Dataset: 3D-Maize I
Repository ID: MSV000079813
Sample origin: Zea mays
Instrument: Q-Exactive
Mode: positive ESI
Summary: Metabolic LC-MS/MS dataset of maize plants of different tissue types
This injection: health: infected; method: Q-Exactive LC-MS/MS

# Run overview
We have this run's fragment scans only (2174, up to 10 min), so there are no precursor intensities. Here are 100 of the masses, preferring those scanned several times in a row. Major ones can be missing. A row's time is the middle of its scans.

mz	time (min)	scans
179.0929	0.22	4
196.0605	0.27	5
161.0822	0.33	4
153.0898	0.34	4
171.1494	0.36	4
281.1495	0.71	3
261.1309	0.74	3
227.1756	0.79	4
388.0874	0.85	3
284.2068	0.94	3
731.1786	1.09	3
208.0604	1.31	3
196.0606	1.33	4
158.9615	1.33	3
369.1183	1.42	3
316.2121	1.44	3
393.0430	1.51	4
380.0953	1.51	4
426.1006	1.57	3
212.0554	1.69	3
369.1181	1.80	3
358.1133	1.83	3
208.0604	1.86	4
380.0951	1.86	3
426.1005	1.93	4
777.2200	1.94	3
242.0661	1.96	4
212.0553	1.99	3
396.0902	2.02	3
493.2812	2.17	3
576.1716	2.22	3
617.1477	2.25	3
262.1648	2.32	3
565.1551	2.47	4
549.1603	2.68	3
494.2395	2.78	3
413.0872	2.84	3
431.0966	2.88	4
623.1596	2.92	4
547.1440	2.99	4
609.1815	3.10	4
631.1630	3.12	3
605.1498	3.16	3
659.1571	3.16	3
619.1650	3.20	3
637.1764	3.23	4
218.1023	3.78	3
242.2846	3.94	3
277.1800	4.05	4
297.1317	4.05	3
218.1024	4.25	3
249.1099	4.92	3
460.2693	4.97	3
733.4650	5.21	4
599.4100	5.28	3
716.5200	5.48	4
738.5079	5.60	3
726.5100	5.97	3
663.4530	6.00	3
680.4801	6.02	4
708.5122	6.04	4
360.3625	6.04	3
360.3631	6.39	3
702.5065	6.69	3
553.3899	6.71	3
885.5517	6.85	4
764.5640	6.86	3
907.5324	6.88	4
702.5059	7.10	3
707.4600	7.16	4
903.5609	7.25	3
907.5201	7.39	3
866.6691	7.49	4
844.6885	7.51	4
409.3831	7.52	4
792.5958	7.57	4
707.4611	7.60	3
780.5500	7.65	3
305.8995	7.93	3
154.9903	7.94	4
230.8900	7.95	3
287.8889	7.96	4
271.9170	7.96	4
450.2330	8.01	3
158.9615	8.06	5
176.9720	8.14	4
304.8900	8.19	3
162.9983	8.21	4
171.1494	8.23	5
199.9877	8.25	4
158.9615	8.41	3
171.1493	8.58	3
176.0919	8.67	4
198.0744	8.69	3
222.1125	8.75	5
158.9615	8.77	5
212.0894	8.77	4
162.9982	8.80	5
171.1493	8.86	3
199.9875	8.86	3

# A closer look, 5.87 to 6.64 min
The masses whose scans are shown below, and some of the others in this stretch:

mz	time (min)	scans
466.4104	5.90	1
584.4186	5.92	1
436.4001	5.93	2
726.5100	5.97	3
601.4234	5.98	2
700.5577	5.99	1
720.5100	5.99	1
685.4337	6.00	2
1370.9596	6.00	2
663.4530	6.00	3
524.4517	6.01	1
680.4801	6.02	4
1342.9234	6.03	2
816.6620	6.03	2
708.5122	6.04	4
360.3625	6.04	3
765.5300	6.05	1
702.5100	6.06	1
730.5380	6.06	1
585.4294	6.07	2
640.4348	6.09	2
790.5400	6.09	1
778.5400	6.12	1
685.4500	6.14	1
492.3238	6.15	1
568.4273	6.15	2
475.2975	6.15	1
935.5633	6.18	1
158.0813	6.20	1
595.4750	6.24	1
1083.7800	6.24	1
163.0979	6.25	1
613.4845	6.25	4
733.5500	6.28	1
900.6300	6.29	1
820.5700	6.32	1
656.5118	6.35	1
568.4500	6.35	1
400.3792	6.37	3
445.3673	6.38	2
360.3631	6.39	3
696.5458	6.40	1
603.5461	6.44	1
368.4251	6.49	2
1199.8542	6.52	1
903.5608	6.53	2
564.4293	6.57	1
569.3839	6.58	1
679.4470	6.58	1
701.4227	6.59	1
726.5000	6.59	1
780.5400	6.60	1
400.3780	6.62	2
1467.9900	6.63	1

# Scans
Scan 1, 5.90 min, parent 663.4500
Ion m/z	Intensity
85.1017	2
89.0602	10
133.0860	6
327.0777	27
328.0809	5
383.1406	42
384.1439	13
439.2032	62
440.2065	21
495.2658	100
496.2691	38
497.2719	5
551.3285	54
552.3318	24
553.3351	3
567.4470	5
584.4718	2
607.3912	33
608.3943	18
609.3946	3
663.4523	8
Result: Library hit: Tris(2,4-di-tert-butylphenyl)phosphate; C42H63O4P; [M+H]+; CC(C)(C)c1ccc(OP(=O)(Oc2ccc(C(C)(C)C)cc2C(C)(C)C)Oc2ccc(C(C)(C)C)cc2C(C)(C)C)c(C(C)(C)C)c1. Compound class: Organic phosphoric acids and derivatives.
Peak assignments: 327.0777 = C18H16O4P+ | 383.1406 = C22H24O4P+ | 439.2032 = C26H32O4P+ | 495.2658 = C30H40O4P+ | 551.3285 = C34H48O4P+ | 607.3912 = C38H56O4P+ (C4H8 lost) | 663.4523 = precursor

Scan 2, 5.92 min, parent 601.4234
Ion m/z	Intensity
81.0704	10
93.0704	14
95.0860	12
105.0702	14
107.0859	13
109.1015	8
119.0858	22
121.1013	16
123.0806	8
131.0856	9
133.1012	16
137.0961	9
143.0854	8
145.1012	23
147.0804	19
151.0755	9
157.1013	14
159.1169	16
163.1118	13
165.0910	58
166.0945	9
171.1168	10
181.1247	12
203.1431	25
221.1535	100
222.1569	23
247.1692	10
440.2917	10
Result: Ion formula C40H57O4+; adduct and structure open. (p = 0.98). Likely class: Prenol lipids.
Peak assignments: 81.0704 = C6H9+ | 93.0704 = C7H9+ | 95.0860 = C7H11+ | 105.0702 = C8H9+ | 107.0859 = C8H11+ | 109.1015 = C8H13+ | 119.0858 = C9H11+ | 121.1013 = C9H13+ | 123.0806 = C8H11O+ | 131.0856 = C10H11+ | 133.1012 = C10H13+ | 137.0961 = C9H13O+ | 143.0854 = C11H11+ | 145.1012 = C11H13+ | 147.0804 = C10H11O+ | 151.0755 = C9H11O2+ | 157.1013 = C12H13+ | 159.1169 = C12H15+ | 163.1118 = C11H15O+ | 165.0910 = C10H13O2+ | 171.1168 = C13H15+ | 203.1431 = C14H19O+ | 221.1535 = C14H21O2+ | 247.1692 = C16H23O2+ | 440.2917 = C28H40O4+•

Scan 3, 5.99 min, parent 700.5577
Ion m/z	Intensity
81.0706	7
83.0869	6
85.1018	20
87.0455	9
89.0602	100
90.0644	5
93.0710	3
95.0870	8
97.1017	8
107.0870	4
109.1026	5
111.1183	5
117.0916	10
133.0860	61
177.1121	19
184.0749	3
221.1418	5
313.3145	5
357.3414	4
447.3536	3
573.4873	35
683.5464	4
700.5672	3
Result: C36H78NO11+; most likely C36H74O11 as [M+NH4]+. No structure assigned. (p = 0.95). Likely class: Organooxygen compounds.
Chance of each structure for C36H74O11 [M+NH4]+: CCCCCCCCCCCCCCCCOCCOCCOCCOCCOCCOCCOCCOCCOCCOCCO 50% | not listed 50%
Peak assignments: 81.0706 = C6H9+ | 85.1018 = C6H13+ | 89.0602 = C4H9O2+ | 97.1017 = C7H13+ | 117.0916 = C6H13O2+ | 133.0860 = C6H13O3+ | 177.1121 = C8H17O4+

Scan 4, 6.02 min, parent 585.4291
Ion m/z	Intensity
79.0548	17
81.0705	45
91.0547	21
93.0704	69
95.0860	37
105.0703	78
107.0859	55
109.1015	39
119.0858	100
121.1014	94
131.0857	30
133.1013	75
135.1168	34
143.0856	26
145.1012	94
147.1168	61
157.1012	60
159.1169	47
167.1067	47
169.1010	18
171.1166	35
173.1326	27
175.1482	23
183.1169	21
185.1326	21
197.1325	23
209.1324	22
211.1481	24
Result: Level 3: C40H56O3 | [M+H]+ | Antheraxanthin or isomer | CC(C=CC=C(C)C=CC1=C(C)CC(O)CC1(C)C)=CC=CC=C(C)C=CC=C(C)C=CC12OC1(C)CC(O)CC2(C)C. Belongs to Lipids and lipid-like molecules / Prenol lipids.
Peak assignments: 93.0704 = C7H9+ | 95.0860 = C7H11+ | 105.0703 = C8H9+ | 107.0859 = C8H11+ | 109.1015 = C8H13+ | 119.0858 = C9H11+ | 121.1014 = C9H13+ | 131.0857 = C10H11+ | 133.1013 = C10H13+ | 135.1168 = C10H15+ | 143.0856 = C11H11+ | 145.1012 = C11H13+ | 147.1168 = C11H15+ | 157.1012 = C12H13+ | 159.1169 = C12H15+ | 169.1010 = C13H13+ | 171.1166 = C13H15+ | 173.1326 = C13H17+ | 175.1482 = C13H19+ | 183.1169 = C14H15+ | 185.1326 = C14H17+ | 197.1325 = C15H17+ | 209.1324 = C16H17+ | 211.1481 = C16H19+

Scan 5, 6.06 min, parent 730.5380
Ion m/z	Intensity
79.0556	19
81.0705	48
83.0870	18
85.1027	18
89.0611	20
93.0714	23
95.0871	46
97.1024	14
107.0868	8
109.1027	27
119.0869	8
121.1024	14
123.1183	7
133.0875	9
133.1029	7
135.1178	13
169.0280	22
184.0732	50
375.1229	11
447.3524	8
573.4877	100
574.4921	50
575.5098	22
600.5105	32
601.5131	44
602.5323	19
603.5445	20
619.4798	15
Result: phosphatidylcholine; PC 32:2; C40H76NO8P; [M+H]+. Sum composition; the individual chains are not resolved.
Peak assignments: 81.0705 = C6H9+ | 97.1024 = C7H13+ | 121.1024 = C9H13+ | 135.1178 = C10H15+ | 184.0732 = C5H15NO4P+ | 573.4877 = C37H65O4+ | 600.5105 = C35H71NO4P+

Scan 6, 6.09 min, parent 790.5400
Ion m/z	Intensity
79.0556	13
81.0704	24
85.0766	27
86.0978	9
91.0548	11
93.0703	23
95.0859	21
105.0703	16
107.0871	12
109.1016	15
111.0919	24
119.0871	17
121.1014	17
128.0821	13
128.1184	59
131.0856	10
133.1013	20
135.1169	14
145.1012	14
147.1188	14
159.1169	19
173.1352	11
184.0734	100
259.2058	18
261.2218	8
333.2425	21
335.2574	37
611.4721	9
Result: Ion formula C45H77NO8P+; adduct and structure open. (p = 0.91). Likely class: Glycerophospholipids.
Peak assignments: 81.0704 = C6H9+ | 91.0548 = C7H7+ | 93.0703 = C7H9+ | 95.0859 = C7H11+ | 105.0703 = C8H9+ | 109.1016 = C8H13+ | 121.1014 = C9H13+ | 131.0856 = C10H11+ | 133.1013 = C10H13+ | 135.1169 = C10H15+ | 145.1012 = C11H13+ | 159.1169 = C12H15+ | 184.0734 = C5H15NO4P+ | 259.2058 = C18H27O+ | 261.2218 = C18H29O+ | 333.2425 = C21H33O3+ | 335.2574 = C21H35O3+

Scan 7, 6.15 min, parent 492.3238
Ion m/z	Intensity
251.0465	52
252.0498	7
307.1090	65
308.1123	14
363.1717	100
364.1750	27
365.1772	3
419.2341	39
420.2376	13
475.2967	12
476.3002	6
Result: Tentatively bis(2,4-ditert-butylphenyl) hydrogen phosphate, CC(C)(C)c1ccc(OP(=O)(O)Oc2ccc(C(C)(C)C)cc2C(C)(C)C)c(C(C)(C)C)c1 (C28H43O4P, [M+NH4]+). (p = 0.64).
Chance of each structure for C28H43O4P [M+NH4]+: bis(2,4-ditert-butylphenyl) hydrogen phosphate, CC(C)(C)c1ccc(OP(=O)(O)Oc2ccc(C(C)(C)C)cc2C(C)(C)C)c(C(C)(C)C)c1 64% | bis(2,6-ditert-butylphenyl) hydrogen phosphate, CC(C)(C)c1cccc(C(C)(C)C)c1OP(=O)(O)Oc1c(C(C)(C)C)cccc1C(C)(C)C 4% | bis(3,5-ditert-butylphenyl) hydrogen phosphate, CC(C)(C)c1cc(OP(=O)(O)Oc2cc(C(C)(C)C)cc(C(C)(C)C)c2)cc(C(C)(C)C)c1 3% | not listed 29%
Peak assignments: 251.0465 = C12H12O4P+ | 307.1090 = C16H20O4P+ | 363.1717 = C20H28O4P+ | 419.2341 = C24H36O4P+ (C4H11N lost) | 475.2967 = C28H44O4P+ (NH3 lost)

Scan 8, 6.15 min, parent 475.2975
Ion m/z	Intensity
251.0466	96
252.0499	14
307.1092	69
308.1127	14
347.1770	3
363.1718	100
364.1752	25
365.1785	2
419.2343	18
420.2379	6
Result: Comes out with scan 7, and the two masses fit one molecule, C28H43O4P, as [M+NH4]+ there and [M+H]+ here. So this ion is probably C28H44O4P+.
Peak assignments: 251.0466 = C12H12O4P+ | 307.1092 = C16H20O4P+ | 363.1718 = C20H28O4P+ | 419.2343 = C24H36O4P+ (C4H8 lost)

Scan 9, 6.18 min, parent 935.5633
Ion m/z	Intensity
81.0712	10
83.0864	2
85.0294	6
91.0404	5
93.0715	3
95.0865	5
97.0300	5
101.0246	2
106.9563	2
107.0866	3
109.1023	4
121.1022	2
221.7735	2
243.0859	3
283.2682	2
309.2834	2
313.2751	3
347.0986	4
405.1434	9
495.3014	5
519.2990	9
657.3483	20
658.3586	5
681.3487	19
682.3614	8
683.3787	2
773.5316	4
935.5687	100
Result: Low-mass fragments fit 85.0294 C4H5O2+, 83.0864 C6H11+. No confident formula. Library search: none.

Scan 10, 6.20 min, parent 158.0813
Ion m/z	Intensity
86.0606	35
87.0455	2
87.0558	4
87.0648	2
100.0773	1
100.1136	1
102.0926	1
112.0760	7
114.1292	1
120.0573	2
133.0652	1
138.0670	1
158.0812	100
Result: Ion formula C7H12NO3+; adduct and structure open. May be an in-source fragment. (p = 0.97).
Peak assignments: 86.0606 = C4H8NO+ (C3H4O2 lost) | 112.0760 = C6H10NO+ (CH2O2 lost) | 158.0812 = precursor

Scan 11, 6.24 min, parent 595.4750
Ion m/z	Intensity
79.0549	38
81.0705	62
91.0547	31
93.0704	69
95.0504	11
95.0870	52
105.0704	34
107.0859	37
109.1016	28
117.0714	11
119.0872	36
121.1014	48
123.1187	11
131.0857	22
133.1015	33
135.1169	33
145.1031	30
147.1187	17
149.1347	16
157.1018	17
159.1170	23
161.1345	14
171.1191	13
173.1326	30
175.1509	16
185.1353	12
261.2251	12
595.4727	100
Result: Ion formula C39H63O4+; adduct and structure open. (p = 1.00). Likely class: Glycerolipids.
Peak assignments: 79.0549 = C6H7+ | 81.0705 = C6H9+ | 91.0547 = C7H7+ | 93.0704 = C7H9+ | 105.0704 = C8H9+ | 107.0859 = C8H11+ | 109.1016 = C8H13+ | 121.1014 = C9H13+ | 131.0857 = C10H11+ | 133.1015 = C10H13+ | 135.1169 = C10H15+ | 157.1018 = C12H13+ | 159.1170 = C12H15+ | 173.1326 = C13H17+ | 595.4727 = precursor

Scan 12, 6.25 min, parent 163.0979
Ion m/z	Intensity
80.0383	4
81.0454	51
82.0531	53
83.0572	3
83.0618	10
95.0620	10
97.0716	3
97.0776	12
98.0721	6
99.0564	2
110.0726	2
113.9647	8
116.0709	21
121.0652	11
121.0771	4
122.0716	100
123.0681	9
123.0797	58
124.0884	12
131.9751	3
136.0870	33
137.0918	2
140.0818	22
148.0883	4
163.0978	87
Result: Ion formula C8H11N4+; adduct and structure open. (p = 1.00).
Peak assignments: 81.0454 = C4H5N2+ (C4H6N2 lost) | 98.0721 = C4H8N3+ (C4H3N lost) | 121.0771 = C7H9N2+ (CH2N2 lost) | 122.0716 = C6H8N3+ (C2H3N lost) | 123.0797 = C6H9N3+• | 136.0870 = C7H10N3+ (HCN lost) | 163.0978 = precursor

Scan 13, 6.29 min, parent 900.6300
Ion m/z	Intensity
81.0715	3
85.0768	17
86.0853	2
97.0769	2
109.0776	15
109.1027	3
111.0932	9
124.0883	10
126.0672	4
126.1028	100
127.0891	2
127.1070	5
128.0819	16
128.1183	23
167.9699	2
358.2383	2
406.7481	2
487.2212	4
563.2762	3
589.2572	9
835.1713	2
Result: Low-mass fragments fit 128.1183 C6H14N3+, 128.0819 C5H10N3O+, 126.1028 C6H12N3+, 85.0768 C4H9N2+. No confident formula. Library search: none.

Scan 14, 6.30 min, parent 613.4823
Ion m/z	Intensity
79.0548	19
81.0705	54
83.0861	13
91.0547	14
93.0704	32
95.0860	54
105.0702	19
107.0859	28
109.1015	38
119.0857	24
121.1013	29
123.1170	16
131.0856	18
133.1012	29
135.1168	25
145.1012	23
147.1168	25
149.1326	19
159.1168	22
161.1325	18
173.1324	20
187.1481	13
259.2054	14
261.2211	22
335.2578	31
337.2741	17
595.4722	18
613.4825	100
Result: C39H65O5+; most likely C39H64O5 as [M+H]+. No structure assigned. (p = 0.94).
Peak assignments: 79.0548 = C6H7+ | 81.0705 = C6H9+ | 83.0861 = C6H11+ | 91.0547 = C7H7+ | 93.0704 = C7H9+ | 95.0860 = C7H11+ | 105.0702 = C8H9+ | 107.0859 = C8H11+ | 109.1015 = C8H13+ | 119.0857 = C9H11+ | 121.1013 = C9H13+ | 123.1170 = C9H15+ | 131.0856 = C10H11+ | 133.1012 = C10H13+ | 135.1168 = C10H15+ | 145.1012 = C11H13+ | 147.1168 = C11H15+ | 149.1326 = C11H17+ | 159.1168 = C12H15+ | 161.1325 = C12H17+ | 173.1324 = C13H17+ | 187.1481 = C14H19+ | 259.2054 = C18H27O+ | 261.2211 = C18H29O+ | 335.2578 = C21H35O3+ | 337.2741 = C21H37O3+ | 595.4722 = C39H63O4+ (H2O lost) | 613.4825 = precursor

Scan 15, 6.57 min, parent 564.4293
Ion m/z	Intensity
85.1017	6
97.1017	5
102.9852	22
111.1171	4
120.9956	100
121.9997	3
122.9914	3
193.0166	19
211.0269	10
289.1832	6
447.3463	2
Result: C30H62NO6S+; most likely C30H58O6S as [M+NH4]+. No structure assigned. (p = 0.82).
Chance of each structure for C30H58O6S [M+NH4]+: Propanoic acid, 3,3'-sulfonylbis-, didodecyl ester, CCCCCCCCCCCCOC(=O)CCS(=O)(=O)CCC(=O)OCCCCCCCCCCCC 46% | not listed 54%
Peak assignments: 85.1017 = C6H13+ | 97.1017 = C7H13+ | 102.9852 = C3H3O2S+ | 111.1171 = C8H15+ | 120.9956 = C3H5O3S+ | 193.0166 = C6H9O5S+ | 289.1832 = C15H29O3S+

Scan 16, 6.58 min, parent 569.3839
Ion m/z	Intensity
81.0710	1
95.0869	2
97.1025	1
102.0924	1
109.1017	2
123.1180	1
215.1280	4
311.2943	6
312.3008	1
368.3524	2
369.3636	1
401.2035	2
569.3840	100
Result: Comes out with scan 15, and together they fit one molecule, C30H58O6S, as [M+NH4]+ there and [M+Na]+ here. That would make the ion C30H58NaO6S+.
Peak assignments: 81.0710 = C6H9+ | 109.1017 = C8H13+ | 123.1180 = C9H15+ | 215.1280 = C11H19O4+ | 311.2943 = C20H39O2+ | 569.3840 = precursor

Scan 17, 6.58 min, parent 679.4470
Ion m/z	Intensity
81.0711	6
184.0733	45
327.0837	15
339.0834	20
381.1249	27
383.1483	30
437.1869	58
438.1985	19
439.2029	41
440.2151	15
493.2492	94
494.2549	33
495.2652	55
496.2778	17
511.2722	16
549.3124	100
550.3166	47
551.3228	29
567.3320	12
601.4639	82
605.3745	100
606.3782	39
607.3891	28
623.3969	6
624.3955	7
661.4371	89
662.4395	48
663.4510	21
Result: Neutral losses: H2O to 661.4371. No confident formula. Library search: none.

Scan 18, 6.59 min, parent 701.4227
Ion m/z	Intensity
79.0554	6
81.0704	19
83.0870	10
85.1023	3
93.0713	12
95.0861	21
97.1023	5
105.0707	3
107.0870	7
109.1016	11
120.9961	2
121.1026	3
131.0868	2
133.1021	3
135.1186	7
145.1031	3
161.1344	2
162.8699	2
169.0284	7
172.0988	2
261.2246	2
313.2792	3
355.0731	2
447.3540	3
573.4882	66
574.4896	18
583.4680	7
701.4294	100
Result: Low-mass fragments fit 109.1016 C8H13+, 95.0861 C7H11+, 81.0704 C6H9+. No confident formula. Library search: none.

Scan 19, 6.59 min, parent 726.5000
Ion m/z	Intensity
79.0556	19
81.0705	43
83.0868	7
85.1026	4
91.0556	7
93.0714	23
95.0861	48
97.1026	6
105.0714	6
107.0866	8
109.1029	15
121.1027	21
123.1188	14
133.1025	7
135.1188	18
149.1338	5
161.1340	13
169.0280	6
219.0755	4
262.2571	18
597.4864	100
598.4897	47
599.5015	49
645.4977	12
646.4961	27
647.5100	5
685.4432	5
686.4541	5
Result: Low-mass fragments fit 95.0861 C7H11+, 81.0705 C6H9+. No confident formula. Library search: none.

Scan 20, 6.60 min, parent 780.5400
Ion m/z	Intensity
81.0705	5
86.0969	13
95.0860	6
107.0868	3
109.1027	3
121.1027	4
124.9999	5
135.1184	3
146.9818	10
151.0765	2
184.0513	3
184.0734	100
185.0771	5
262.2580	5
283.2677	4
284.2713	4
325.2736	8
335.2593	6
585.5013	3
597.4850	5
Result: Low-mass fragments fit 95.0860 C7H11+, 86.0969 C5H12N+. No confident formula. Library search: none.

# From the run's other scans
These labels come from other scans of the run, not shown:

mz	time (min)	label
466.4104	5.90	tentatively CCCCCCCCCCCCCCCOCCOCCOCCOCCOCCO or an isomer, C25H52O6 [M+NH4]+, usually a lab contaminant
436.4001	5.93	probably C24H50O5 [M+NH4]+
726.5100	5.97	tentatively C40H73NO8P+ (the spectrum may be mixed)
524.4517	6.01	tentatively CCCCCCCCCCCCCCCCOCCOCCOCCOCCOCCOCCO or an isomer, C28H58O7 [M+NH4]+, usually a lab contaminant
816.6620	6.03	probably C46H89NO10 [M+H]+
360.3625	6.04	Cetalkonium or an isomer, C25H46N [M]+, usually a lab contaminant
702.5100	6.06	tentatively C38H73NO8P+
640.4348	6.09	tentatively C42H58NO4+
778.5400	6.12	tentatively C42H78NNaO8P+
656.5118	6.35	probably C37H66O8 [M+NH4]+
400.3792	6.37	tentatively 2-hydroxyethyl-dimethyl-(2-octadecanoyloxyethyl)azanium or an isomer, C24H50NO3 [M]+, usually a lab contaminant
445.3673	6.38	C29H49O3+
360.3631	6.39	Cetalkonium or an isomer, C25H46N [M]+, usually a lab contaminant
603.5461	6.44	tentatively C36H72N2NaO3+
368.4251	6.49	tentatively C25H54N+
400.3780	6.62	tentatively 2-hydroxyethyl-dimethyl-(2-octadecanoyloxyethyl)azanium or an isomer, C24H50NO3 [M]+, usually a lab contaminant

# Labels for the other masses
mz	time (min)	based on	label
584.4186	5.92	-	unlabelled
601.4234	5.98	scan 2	C40H57O4+
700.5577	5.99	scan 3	probably C36H74O11 [M+NH4]+
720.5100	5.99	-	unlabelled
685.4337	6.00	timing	probably [M+Na]+ of the molecule that gives 663.4530 (putatively Tris(2,4-di-tert-butylphenyl)phosphate), usually a lab contaminant
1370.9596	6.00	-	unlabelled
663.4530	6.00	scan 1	putatively Tris(2,4-di-tert-butylphenyl)phosphate, C42H63O4P [M+H]+, usually a lab contaminant
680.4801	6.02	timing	probably [M+NH4]+ of the molecule that gives 663.4530 (putatively Tris(2,4-di-tert-butylphenyl)phosphate), usually a lab contaminant
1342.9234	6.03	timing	probably [2M+NH4]+ of the molecule that gives 663.4530 (putatively Tris(2,4-di-tert-butylphenyl)phosphate), usually a lab contaminant
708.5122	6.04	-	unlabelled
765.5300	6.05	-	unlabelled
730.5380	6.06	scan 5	PC 32:2, C40H76NO8P [M+H]+
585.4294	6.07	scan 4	tentatively Antheraxanthin or an isomer, C40H56O3 [M+H]+
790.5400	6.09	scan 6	C45H77NO8P+
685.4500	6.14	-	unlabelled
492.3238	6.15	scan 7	tentatively bis(2,4-ditert-butylphenyl) hydrogen phosphate, C28H43O4P [M+NH4]+, usually a lab contaminant
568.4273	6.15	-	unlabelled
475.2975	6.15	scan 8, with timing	probably [M+H]+ of the molecule that gives 492.3238 (C28H43O4P), usually a lab contaminant
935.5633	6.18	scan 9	unlabelled
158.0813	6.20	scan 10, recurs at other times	probably C7H12NO3+ (perhaps background, or a peak's tail)
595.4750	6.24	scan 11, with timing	probably [M+H-H2O]+ of the molecule that gives 613.4845 (C39H64O5)
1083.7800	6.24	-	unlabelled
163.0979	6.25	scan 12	C8H11N4+
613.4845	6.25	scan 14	probably C39H64O5 [M+H]+
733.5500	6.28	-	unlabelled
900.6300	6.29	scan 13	unlabelled
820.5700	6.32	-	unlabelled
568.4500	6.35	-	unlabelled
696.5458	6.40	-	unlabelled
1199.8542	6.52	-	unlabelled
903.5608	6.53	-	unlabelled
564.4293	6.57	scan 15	probably C30H58O6S [M+NH4]+
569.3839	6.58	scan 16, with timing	probably [M+Na]+ of the molecule that gives 564.4293 (C30H58O6S)
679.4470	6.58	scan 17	unlabelled
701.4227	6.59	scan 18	unlabelled
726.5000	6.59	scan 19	unlabelled
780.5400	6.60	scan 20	unlabelled
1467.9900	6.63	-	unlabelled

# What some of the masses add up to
- At 6.00 min, 4 masses probably come from one molecule, putatively Tris(2,4-di-tert-butylphenyl)phosphate (C42H63O4P), usually a lab contaminant: 663.4530 [M+H]+, 685.4337 [M+Na]+, 680.4801 [M+NH4]+ and 1342.9234 [2M+NH4]+.
- At 6.15 min, 2 masses probably come from one molecule, tentatively bis(2,4-ditert-butylphenyl) hydrogen phosphate (C28H43O4P), usually a lab contaminant: 492.3238 [M+NH4]+ and 475.2975 [M+H]+.
- At 6.25 min, 2 masses probably come from one molecule, C39H64O5: 613.4845 [M+H]+ and 595.4750 [M+H-H2O]+.
- At 6.57 min, 2 masses probably come from one molecule, C30H58O6S: 564.4293 [M+NH4]+ and 569.3839 [M+Na]+.